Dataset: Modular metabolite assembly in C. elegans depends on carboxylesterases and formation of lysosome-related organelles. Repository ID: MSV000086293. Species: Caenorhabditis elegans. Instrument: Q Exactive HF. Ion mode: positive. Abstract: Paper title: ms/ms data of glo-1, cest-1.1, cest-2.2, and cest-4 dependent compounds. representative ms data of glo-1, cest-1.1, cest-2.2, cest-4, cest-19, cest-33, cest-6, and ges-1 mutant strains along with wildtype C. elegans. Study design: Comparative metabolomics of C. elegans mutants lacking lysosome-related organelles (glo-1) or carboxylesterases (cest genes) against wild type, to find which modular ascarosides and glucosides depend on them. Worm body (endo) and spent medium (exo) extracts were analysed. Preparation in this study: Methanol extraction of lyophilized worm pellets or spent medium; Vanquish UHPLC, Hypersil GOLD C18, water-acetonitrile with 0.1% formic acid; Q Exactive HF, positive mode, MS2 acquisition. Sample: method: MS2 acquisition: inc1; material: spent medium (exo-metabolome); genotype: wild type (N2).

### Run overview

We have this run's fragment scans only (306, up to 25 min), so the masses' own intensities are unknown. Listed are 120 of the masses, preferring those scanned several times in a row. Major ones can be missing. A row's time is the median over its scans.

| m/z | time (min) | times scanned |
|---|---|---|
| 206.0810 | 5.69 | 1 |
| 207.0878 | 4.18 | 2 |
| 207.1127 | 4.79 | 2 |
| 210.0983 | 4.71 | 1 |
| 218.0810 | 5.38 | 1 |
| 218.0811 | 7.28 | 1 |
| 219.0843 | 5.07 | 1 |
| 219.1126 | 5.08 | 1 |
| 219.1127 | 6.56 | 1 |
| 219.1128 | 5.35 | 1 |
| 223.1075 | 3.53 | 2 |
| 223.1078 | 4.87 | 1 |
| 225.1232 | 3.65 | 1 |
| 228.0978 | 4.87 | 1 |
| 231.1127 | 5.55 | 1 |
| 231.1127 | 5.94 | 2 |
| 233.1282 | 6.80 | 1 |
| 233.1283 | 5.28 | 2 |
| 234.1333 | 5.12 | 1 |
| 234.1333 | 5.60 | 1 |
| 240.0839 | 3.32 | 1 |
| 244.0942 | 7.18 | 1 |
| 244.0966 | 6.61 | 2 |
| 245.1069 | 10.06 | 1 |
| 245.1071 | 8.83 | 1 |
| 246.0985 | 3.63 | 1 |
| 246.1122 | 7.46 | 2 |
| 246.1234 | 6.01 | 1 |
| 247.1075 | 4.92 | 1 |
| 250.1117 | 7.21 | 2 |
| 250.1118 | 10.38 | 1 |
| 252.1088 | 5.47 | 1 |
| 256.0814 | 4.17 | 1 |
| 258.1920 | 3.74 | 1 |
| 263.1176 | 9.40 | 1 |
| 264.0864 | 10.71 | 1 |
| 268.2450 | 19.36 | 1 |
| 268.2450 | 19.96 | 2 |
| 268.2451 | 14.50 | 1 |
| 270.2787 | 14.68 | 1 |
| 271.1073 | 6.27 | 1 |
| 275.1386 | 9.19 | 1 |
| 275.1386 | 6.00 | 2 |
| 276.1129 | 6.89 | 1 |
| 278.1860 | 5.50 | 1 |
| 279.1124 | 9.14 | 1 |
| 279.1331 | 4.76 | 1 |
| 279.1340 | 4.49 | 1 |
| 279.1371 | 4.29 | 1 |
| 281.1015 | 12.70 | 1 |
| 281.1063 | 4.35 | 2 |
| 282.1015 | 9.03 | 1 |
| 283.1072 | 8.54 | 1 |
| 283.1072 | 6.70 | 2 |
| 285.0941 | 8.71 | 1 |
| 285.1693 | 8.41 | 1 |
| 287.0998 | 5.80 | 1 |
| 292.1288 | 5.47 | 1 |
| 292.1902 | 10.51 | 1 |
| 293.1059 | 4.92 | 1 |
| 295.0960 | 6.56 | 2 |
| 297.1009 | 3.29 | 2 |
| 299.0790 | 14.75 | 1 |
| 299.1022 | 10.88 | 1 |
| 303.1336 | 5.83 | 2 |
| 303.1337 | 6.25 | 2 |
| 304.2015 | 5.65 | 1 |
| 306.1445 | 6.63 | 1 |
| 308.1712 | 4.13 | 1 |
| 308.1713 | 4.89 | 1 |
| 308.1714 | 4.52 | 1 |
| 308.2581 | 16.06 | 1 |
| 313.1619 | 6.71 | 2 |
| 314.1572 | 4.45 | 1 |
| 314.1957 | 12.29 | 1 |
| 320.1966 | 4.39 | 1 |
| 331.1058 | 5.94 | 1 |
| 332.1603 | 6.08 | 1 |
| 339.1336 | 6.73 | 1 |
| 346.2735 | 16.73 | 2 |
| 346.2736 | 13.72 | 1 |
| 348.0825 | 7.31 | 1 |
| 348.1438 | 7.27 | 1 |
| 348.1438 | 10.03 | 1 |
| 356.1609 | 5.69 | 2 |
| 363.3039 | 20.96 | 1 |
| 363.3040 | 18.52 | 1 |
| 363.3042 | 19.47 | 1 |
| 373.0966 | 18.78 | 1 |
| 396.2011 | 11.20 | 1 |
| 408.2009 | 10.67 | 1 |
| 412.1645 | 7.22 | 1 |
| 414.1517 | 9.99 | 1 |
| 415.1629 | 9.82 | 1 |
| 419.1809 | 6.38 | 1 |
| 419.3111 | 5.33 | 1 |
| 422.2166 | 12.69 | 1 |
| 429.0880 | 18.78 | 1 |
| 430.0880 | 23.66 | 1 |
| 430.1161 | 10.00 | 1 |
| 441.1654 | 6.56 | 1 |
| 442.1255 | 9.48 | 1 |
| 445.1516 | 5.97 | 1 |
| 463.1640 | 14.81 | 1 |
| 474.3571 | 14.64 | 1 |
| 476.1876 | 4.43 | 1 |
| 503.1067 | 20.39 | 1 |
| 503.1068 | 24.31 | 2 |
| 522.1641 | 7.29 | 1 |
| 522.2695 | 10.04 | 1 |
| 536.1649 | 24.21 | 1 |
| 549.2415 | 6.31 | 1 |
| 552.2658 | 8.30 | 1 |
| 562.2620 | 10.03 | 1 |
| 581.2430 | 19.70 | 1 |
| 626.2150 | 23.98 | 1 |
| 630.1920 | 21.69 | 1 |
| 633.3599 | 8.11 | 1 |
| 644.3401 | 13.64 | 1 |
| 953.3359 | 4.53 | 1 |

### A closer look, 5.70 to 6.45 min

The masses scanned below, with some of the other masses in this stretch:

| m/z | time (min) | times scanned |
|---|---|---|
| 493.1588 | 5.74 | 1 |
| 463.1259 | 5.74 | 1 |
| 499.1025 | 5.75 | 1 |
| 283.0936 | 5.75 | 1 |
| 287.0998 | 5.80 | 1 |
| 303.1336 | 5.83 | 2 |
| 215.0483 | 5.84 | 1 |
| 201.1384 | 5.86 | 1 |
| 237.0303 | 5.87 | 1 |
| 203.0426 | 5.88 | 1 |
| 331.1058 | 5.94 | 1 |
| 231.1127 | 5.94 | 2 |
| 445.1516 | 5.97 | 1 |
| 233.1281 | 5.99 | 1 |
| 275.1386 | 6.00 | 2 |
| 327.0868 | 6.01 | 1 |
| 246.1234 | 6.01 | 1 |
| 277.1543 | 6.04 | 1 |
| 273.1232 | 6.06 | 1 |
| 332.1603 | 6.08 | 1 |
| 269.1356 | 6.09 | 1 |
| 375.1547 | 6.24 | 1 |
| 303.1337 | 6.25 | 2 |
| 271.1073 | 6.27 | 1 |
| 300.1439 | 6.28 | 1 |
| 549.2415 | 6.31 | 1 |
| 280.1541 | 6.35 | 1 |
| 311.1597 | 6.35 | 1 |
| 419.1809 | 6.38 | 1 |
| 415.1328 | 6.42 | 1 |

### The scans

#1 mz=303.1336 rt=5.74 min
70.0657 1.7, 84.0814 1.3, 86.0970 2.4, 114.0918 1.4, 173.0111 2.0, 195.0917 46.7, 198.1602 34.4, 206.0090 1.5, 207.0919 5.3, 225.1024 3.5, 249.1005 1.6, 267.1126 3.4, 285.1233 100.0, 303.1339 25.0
[M+H]+ of C16H18N2O4; best candidate, uncertain: Aspergillspin B, OCC(O)C(O)CC(O)c1nccc2c1[nH]c1ccccc12. Estimated probability 0.52.
Ranked candidates for C16H18N2O4 [M+H]+: Aspergillspin B, OCC(O)C(O)CC(O)c1nccc2c1[nH]c1ccccc12 (0.52); other (0.48)
Annotated peaks: 195.0917 = C13H11N2+ (C3H8O4 lost); 207.0919 = C14H11N2+; 285.1233 = C16H17N2O3+ (H2O lost); 303.1339 = C16H19N2O4+ (precursor)

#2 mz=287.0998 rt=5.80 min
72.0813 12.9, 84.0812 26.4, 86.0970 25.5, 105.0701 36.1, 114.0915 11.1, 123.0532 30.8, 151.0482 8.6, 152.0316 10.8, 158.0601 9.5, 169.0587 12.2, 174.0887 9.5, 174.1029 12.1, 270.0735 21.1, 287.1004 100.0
[M+Na]+ of C13H16N2O4, probably Phenylacetylglutamine, NC(=O)CCC(NC(=O)Cc1ccccc1)C(=O)O. Estimated probability 0.79.
Ranked candidates for C13H16N2O4 [M+Na]+: Phenylacetylglutamine, NC(=O)CCC(NC(=O)Cc1ccccc1)C(=O)O (0.79); other (0.21)
Annotated peaks: 72.0813 = C4H10N+; 84.0812 = C5H10N+; 86.0970 = C5H12N+; 105.0701 = C8H9+ (C5H7N2NaO4 lost); 114.0915 = C6H12NO+ (C7H4NNaO3 lost); 123.0532 = C4H8N2NaO+ (C9H8O3 lost); 151.0482 = C5H8N2NaO2+ (C8H8O2 lost); 152.0316 = C5H7NNaO3+ (C8H9NO lost); 158.0601 = C10H8NO+ (C3H8NNaO3 lost); 169.0587 = C5H10N2NaO3+ (C8H6O lost); 174.0887 = C9H13NNaO+ (C4H3NO3 lost); 270.0735 = C13H13NNaO4+ (NH3 lost); 287.1004 = C13H16N2NaO4+ (precursor)

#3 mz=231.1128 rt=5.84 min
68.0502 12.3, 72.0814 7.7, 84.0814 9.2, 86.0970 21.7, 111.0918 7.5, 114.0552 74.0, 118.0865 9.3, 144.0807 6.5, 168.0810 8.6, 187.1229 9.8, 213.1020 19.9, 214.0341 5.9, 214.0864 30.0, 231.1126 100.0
Likely formula C13H14N2O2 ([M+H]+, ion C13H15N2O2+). Estimated probability 0.90.
Annotated peaks: 68.0502 = C4H6N+ (C9H9NO2 lost); 72.0814 = C4H10N+ (C9H5NO2 lost); 84.0814 = C5H10N+ (C8H5NO2 lost); 111.0918 = C6H11N2+ (C7H4O2 lost); 114.0552 = C5H8NO2+ (C8H7N lost); 144.0807 = C10H10N+ (C3H5NO2 lost); 168.0810 = C12H10N+ (CH5NO2 lost); 187.1229 = C12H15N2+ (CO2 lost); 213.1020 = C13H13N2O+ (H2O lost); 214.0864 = C13H12NO2+ (NH3 lost); 231.1126 = C13H15N2O2+ (precursor)

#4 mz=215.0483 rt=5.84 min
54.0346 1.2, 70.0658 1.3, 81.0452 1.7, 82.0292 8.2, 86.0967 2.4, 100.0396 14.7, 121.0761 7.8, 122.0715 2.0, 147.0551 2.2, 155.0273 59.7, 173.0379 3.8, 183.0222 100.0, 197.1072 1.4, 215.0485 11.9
Likely formula C8H10N2O3S ([M+H]+, ion C8H11N2O3S+). Estimated probability 1.00.
Ranked candidates for C8H10N2O3S [M+H]+: methyl 2-(2-methylsulfanyl-6-oxo-1H-pyrimidin-5-yl)acetate, COC(=O)Cc1cnc(SC)[nH]c1=O (0.10); methyl 2-(4-methoxypyrimidin-2-yl)sulfanylacetate, COC(=O)CSc1nccc(OC)n1 (0.03); other (0.87)
Annotated peaks: 82.0292 = C4H4NO+ (C4H7NO2S lost); 100.0396 = C4H6NO2+ (C4H5NOS lost); 121.0761 = C7H9N2+ (CH2O3S lost); 155.0273 = C6H7N2OS+ (C2H4O2 lost); 183.0222 = C7H7N2O2S+ (CH4O lost); 215.0485 = C8H11N2O3S+ (precursor)

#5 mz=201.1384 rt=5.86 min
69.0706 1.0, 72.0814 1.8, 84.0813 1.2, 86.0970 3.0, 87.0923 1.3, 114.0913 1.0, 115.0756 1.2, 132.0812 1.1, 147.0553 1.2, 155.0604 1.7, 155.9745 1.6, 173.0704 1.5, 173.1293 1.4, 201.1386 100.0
Ion formula probably C13H17N2+.

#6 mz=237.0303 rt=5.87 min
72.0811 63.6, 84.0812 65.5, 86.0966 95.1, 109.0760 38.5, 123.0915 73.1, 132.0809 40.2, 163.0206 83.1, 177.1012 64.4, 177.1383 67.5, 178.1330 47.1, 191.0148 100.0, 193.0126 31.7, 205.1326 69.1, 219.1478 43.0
Appears at about the same time as scan 4, and the two masses fit one molecule, C8H10N2O3S, as [M+H]+ there and [M+Na]+ here. So this ion is probably C8H10N2NaO3S+.

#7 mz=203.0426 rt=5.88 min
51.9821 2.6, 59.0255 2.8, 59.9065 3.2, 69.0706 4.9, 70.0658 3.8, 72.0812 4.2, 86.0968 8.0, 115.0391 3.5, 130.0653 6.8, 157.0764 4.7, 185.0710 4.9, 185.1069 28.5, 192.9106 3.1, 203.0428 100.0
Formula: undetermined. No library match.

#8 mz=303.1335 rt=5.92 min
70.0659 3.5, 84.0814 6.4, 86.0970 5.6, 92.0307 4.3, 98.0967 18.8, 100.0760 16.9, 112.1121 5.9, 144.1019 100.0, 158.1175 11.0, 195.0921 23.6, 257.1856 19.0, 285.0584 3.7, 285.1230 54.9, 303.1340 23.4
Likely formula C16H18N2O4 ([M+H]+, ion C16H19N2O4+). Estimated probability 0.76.
Ranked candidates for C16H18N2O4 [M+H]+: Aspergillspin B, OCC(O)C(O)CC(O)c1nccc2c1[nH]c1ccccc12 (0.53); other (0.47)
Annotated peaks: 84.0814 = C5H10N+; 86.0970 = C5H12N+; 98.0967 = C6H12N+; 100.0760 = C5H10NO+; 112.1121 = C7H14N+ (C9H5NO4 lost); 144.1019 = C7H14NO2+ (C9H5NO2 lost); 195.0921 = C13H11N2+ (C3H8O4 lost); 285.1230 = C16H17N2O3+ (H2O lost); 303.1340 = C16H19N2O4+ (precursor)

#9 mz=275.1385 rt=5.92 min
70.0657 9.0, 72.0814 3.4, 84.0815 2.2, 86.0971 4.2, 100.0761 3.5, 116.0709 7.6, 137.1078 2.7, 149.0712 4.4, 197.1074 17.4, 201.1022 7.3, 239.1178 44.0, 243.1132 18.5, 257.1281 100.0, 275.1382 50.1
Composition C15H19N2O3+; not identified further. Estimated probability 0.92.
Annotated peaks: 70.0657 = C4H8N+; 86.0971 = C5H12N+ (C10H7NO3 lost); 116.0709 = C5H10NO2+ (C10H9NO lost); 149.0712 = C8H9N2O+ (C7H10O2 lost); 197.1074 = C13H13N2+ (C2H6O3 lost); 201.1022 = C12H13N2O+ (C3H6O2 lost); 239.1178 = C15H15N2O+ (2 H2O lost); 243.1132 = C14H15N2O2+ (CH4O lost); 257.1281 = C15H17N2O2+ (H2O lost); 275.1382 = C15H19N2O3+ (precursor)

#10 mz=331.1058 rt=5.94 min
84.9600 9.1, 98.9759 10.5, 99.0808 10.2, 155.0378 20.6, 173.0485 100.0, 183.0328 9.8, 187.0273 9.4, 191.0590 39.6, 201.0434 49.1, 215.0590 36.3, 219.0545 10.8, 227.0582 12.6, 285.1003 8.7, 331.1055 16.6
Likely calcium adduct ion: CaC13H23O7+. Estimated probability 0.59.

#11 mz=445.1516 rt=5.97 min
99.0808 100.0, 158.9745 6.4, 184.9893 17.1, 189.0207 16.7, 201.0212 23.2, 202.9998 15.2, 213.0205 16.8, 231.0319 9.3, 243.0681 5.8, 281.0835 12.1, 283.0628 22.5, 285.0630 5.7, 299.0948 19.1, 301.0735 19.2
Neutral losses: C6H10O4 to 299.0948. By mass alone: 99.0808 C6H11O+. Formula: undetermined. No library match.

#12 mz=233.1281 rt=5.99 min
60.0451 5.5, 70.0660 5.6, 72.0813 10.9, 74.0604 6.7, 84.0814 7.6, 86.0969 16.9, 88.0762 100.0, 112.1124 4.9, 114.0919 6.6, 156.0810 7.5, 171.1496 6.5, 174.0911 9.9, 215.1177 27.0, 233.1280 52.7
Ion formula probably C13H17N2O2+. Estimated probability 0.90.
Annotated peaks: 60.0451 = C2H6NO+ (C11H11NO lost); 70.0660 = C4H8N+ (C9H9NO2 lost); 72.0813 = C4H10N+ (C9H7NO2 lost); 74.0604 = C3H8NO+ (C10H9NO lost); 84.0814 = C5H10N+ (C8H7NO2 lost); 86.0969 = C5H12N+ (C8H5NO2 lost); 88.0762 = C4H10NO+ (C9H7NO lost); 112.1124 = C7H14N+ (C6H3NO2 lost); 114.0919 = C6H12NO+ (C7H5NO lost); 156.0810 = C11H10N+ (C2H7NO2 lost); 174.0911 = C11H12NO+ (C2H5NO lost); 215.1177 = C13H15N2O+ (H2O lost); 233.1280 = C13H17N2O2+ (precursor)

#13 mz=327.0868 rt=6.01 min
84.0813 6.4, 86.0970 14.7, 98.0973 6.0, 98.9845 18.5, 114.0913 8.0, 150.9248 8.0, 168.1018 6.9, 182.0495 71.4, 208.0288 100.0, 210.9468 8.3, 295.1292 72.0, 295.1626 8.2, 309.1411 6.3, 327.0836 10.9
By mass alone: 114.0913 C6H12NO+, 86.0970 C5H12N+, 84.0813 C5H10N+. Formula: undetermined. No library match.

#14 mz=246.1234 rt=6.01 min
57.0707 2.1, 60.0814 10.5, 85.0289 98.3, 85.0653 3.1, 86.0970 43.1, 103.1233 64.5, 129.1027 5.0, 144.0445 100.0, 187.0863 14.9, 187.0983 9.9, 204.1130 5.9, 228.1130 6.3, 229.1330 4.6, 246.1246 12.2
Likely formula C13H15N3O2 ([M+H]+, ion C13H16N3O2+). Estimated probability 0.79.
Annotated peaks: 60.0814 = C3H10N+ (C10H6N2O2 lost); 85.0289 = C4H5O2+ (C9H11N3 lost); 86.0970 = C5H12N+ (C8H4N2O2 lost); 144.0445 = C9H6NO+ (C4H10N2O lost); 187.0863 = C11H11N2O+ (C2H5NO lost); 204.1130 = C11H14N3O+ (C2H2O lost); 228.1130 = C13H14N3O+ (H2O lost); 246.1246 = C13H16N3O2+ (precursor)

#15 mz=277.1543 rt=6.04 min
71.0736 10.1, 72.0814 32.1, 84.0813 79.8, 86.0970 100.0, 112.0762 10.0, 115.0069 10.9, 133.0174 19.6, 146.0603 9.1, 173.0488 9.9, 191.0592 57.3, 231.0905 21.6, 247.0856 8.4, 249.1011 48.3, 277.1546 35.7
Likely formula C15H20N2O3 ([M+H]+, ion C15H21N2O3+). Estimated probability 0.81.
Annotated peaks: 72.0814 = C4H10N+; 84.0813 = C5H10N+ (C10H11NO3 lost); 86.0970 = C5H12N+ (C10H9NO3 lost); 112.0762 = C6H10NO+ (C9H11NO2 lost); 146.0603 = C9H8NO+ (C6H13NO2 lost); 231.0905 = C13H13NO3+•; 277.1546 = C15H21N2O3+ (precursor)

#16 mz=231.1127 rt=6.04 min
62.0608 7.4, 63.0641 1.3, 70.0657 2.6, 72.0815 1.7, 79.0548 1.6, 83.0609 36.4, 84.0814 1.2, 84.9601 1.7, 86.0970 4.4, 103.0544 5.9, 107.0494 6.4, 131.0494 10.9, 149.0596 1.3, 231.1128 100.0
Composition C13H15N2O2+; not identified further. Estimated probability 1.00.
Annotated peaks: 62.0608 = C2H8NO+ (C11H7NO lost); 70.0657 = C4H8N+ (C9H7NO2 lost); 72.0815 = C4H10N+ (C9H5NO2 lost); 79.0548 = C6H7+ (C7H8N2O2 lost); 83.0609 = C4H7N2+ (C9H8O2 lost); 103.0544 = C8H7+ (C5H8N2O2 lost); 107.0494 = C7H7O+ (C6H8N2O lost); 131.0494 = C9H7O+ (C4H8N2O lost); 231.1128 = C13H15N2O2+ (precursor)

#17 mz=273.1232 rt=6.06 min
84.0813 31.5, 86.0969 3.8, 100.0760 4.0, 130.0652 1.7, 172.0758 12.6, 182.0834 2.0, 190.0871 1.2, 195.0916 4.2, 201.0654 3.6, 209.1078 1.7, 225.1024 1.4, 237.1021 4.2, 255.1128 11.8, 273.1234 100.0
Ion formula probably C15H17N2O3+. Estimated probability 0.87.
Annotated peaks: 84.0813 = C5H10N+ (C10H7NO3 lost); 86.0969 = C5H12N+ (C10H5NO3 lost); 100.0760 = C5H10NO+ (C10H7NO2 lost); 130.0652 = C9H8N+ (C6H9NO3 lost); 172.0758 = C11H10NO+ (C4H7NO2 lost); 195.0916 = C13H11N2+ (C2H6O3 lost); 201.0654 = C11H9N2O2+ (C4H8O lost); 209.1078 = C14H13N2+ (CH2O2 + H2O lost); 225.1024 = C14H13N2O+ (CH4O2 lost); 237.1021 = C15H13N2O+ (2 H2O lost); 255.1128 = C15H15N2O2+ (H2O lost); 273.1234 = C15H17N2O3+ (precursor)

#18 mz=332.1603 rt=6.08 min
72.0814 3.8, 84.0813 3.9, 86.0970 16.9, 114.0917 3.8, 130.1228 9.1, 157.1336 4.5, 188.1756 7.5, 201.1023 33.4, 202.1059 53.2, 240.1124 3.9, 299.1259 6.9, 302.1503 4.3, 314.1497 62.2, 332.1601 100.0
Ion formula probably C17H22N3O4+. Estimated probability 0.58.
Annotated peaks: 72.0814 = C4H10N+; 84.0813 = C5H10N+; 86.0970 = C5H12N+; 114.0917 = C6H12NO+; 130.1228 = C7H16NO+; 157.1336 = C8H17N2O+ (C9H5NO3 lost); 201.1023 = C12H13N2O+ (C5H9NO3 lost); 302.1503 = C16H20N3O3+ (CH2O lost); 314.1497 = C17H20N3O3+ (H2O lost); 332.1601 = C17H22N3O4+ (precursor)

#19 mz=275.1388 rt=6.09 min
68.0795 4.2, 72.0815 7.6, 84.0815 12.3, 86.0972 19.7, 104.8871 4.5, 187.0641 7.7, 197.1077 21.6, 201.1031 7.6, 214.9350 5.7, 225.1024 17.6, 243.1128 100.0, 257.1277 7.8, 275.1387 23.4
Composition C15H19N2O3+; not identified further. Estimated probability 0.92.
Annotated peaks: 72.0815 = C4H10N+; 84.0815 = C5H10N+ (C10H9NO3 lost); 86.0972 = C5H12N+ (C10H7NO3 lost); 197.1077 = C13H13N2+ (C2H6O3 lost); 201.1031 = C12H13N2O+ (C3H6O2 lost); 225.1024 = C14H13N2O+; 243.1128 = C14H15N2O2+ (CH4O lost); 275.1387 = C15H19N2O3+ (precursor)

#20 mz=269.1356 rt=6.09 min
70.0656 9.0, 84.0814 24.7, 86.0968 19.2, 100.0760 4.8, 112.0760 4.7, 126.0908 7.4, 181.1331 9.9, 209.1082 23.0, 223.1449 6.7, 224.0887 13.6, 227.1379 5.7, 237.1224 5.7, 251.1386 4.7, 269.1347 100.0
By mass alone: 100.0760 C5H10NO+, 70.0656 C4H8N+. Formula: undetermined. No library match.

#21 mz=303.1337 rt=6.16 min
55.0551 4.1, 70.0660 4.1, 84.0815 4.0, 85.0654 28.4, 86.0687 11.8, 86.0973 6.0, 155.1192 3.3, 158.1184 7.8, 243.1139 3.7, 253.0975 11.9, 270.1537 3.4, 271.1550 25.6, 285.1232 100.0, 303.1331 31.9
Likely formula C16H18N2O4 ([M+H]+, ion C16H19N2O4+). Estimated probability 0.79.
Annotated peaks: 55.0551 = C4H7+; 70.0660 = C4H8N+; 85.0654 = C5H9O+; 86.0973 = C5H12N+; 253.0975 = C15H13N2O2+; 285.1232 = C16H17N2O3+ (H2O lost); 303.1331 = C16H19N2O4+ (precursor)

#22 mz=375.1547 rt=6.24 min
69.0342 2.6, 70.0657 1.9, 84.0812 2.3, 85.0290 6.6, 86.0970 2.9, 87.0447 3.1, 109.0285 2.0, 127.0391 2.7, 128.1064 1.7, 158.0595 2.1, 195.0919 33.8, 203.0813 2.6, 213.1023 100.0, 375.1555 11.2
Likely formula C19H22N2O6 ([M+H]+, ion C19H23N2O6+). Estimated probability 0.72.
Annotated peaks: 85.0290 = C4H5O2+; 195.0919 = C13H11N2+ (C6H12O6 lost); 213.1023 = C13H13N2O+ (C6H10O5 lost); 375.1555 = C19H23N2O6+ (precursor)

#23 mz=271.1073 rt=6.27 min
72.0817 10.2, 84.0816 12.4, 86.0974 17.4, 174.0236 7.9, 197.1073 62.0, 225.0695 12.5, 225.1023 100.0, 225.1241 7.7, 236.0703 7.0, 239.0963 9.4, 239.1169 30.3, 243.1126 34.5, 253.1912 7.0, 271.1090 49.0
Likely formula C15H14N2O3 ([M+H]+, ion C15H15N2O3+). Estimated probability 0.78.
Annotated peaks: 84.0816 = C5H10N+ (C10H5NO3 lost); 197.1073 = C13H13N2+ (C2H2O3 lost); 225.1023 = C14H13N2O+ (CH2O2 lost); 236.0703 = C15H10NO2+ (H2O + NH3 lost); 243.1126 = C14H15N2O2+ (CO lost); 271.1090 = C15H15N2O3+ (precursor)

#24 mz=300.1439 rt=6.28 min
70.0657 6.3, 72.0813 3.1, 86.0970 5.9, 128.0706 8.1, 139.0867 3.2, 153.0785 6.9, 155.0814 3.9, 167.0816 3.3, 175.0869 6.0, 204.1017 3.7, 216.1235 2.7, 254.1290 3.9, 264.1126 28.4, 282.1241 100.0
By mass alone: 128.0706 C6H10NO2+, 86.0970 C5H12N+, 70.0657 C4H8N+. Formula: undetermined. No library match.

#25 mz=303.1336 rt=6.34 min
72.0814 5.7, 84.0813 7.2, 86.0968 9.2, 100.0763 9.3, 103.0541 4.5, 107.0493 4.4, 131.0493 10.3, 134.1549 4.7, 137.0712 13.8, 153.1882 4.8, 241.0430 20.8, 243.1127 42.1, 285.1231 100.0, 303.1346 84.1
Composition C16H19N2O4+; not identified further. Estimated probability 0.93.
Annotated peaks: 72.0814 = C4H10N+; 84.0813 = C5H10N+; 86.0968 = C5H12N+; 100.0763 = C5H10NO+; 103.0541 = C8H7+; 107.0493 = C7H7O+ (C9H12N2O3 lost); 131.0493 = C9H7O+ (C7H12N2O3 lost); 137.0712 = C7H9N2O+ (C9H10O3 lost); 243.1127 = C14H15N2O2+ (C2H4O2 lost); 285.1231 = C16H17N2O3+ (H2O lost); 303.1346 = C16H19N2O4+ (precursor)

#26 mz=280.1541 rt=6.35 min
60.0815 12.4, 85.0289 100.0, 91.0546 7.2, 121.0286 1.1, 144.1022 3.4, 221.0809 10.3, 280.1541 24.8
Level 2: Phenylacetyl-carnitine | C15H22NO4 | [M]+ | C[N+](C)(C)CC(CC(=O)O)OC(=O)Cc1ccccc1.
Annotated peaks: 60.0815 = C3H10N+ protonated trimethylamine; 85.0289 = C4H5O2+ acylcarnitine marker; 91.0546 = C7H7+ benzyl/tropylium; 144.1022 = C7H14NO2+ (C8H8O2 lost); 221.0809 = C12H13O4+ from *CC(CC(=O)O)OC(=O)Cc1ccccc1; 280.1541 = C15H22NO4+ (precursor)

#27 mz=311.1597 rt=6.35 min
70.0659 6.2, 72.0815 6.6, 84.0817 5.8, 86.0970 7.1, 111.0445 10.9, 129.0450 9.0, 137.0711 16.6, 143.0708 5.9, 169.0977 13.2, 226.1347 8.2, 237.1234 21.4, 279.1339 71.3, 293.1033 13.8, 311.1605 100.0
Neutral losses: CH4O to 279.1339. Candidate ion formulas, none certain: C15H23N2O5+ 0.70. Top candidate: [M+H]+ of C15H22N2O5. Under C15H23N2O5+: fragments: 279.1339 C14H19N2O4+, 237.1234 C12H17N2O3+, 169.0977 C8H13N2O2+, 143.0708 C7H11O3+, 137.0711 C7H9N2O+, 129.0450 C8H5N2+, 111.0445 C6H7O2+, 86.0970 C5H12N+, 84.0817 C5H10N+, 72.0815 C4H10N+, 70.0659 C4H8N+. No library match.

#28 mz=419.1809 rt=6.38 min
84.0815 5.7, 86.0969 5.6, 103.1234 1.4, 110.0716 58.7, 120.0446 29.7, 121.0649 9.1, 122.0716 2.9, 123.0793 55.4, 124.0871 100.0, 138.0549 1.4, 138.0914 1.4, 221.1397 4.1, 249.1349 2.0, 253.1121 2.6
By mass alone: 124.0871 C6H10N3+, 121.0649 C8H9O+, 110.0716 C5H8N3+, 86.0969 C5H12N+, 84.0815 C5H10N+. Formula: undetermined. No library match.

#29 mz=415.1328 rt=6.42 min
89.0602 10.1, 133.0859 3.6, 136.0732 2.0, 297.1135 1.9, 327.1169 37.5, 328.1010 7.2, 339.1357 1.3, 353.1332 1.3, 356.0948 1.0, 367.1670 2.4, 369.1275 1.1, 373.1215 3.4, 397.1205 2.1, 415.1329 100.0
Candidate ion formulas, none certain: C21H23N2O5S+ 0.69. Top candidate: [M+H]+ of C21H22N2O5S. Under C21H23N2O5S+: peaks explained: 373.1215 C19H21N2O4S+, 367.1670 C21H23N2O4+, 328.1010 C18H18NO3S+, 327.1169 C18H19N2O2S+, 297.1135 C18H17O4+. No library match.

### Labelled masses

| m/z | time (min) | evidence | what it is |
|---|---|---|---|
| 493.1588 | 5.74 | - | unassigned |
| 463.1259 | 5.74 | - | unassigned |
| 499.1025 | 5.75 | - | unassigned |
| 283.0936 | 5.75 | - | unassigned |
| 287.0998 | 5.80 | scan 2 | likely Phenylacetylglutamine, C13H16N2O4 [M+Na]+ |
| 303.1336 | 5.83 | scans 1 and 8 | tentatively Aspergillspin B, C16H18N2O4 [M+H]+ |
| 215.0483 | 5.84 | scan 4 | probably C8H10N2O3S [M+H]+ |
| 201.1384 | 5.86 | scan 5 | tentatively C13H17N2+ |
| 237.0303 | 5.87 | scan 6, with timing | probably [M+Na]+ of the molecule that gives 215.0483 (C8H10N2O3S) |
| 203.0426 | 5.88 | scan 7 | unassigned |
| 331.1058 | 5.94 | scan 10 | probably a calcium adduct ion |
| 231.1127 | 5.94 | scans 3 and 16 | probably C13H14N2O2 [M+H]+ |
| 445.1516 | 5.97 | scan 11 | unassigned |
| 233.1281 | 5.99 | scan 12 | tentatively C13H17N2O2+ |
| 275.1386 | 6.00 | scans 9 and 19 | C15H19N2O3+ |
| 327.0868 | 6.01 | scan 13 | unassigned |
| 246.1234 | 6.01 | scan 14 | probably C13H15N3O2 [M+H]+ |
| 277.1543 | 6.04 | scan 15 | probably C15H20N2O3 [M+H]+ |
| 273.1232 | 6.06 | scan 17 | tentatively C15H17N2O3+ |
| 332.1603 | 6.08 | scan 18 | tentatively C17H22N3O4+ |
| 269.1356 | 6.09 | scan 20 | unassigned |
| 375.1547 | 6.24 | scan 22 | probably C19H22N2O6 [M+H]+ |
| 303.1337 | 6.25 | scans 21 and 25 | probably C16H18N2O4 [M+H]+ |
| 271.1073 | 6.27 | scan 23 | probably C15H14N2O3 [M+H]+ |
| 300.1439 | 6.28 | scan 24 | unassigned |
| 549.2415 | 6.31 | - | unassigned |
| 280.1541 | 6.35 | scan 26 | putatively Phenylacetyl-carnitine, C15H22NO4 [M]+ |
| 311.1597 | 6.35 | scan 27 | unassigned |
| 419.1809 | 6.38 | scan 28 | unassigned |
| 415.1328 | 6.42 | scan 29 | unassigned |

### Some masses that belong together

- At 5.84 min, 2 masses probably come from one molecule, C8H10N2O3S: 215.0483 [M+H]+ and 237.0303 [M+Na]+.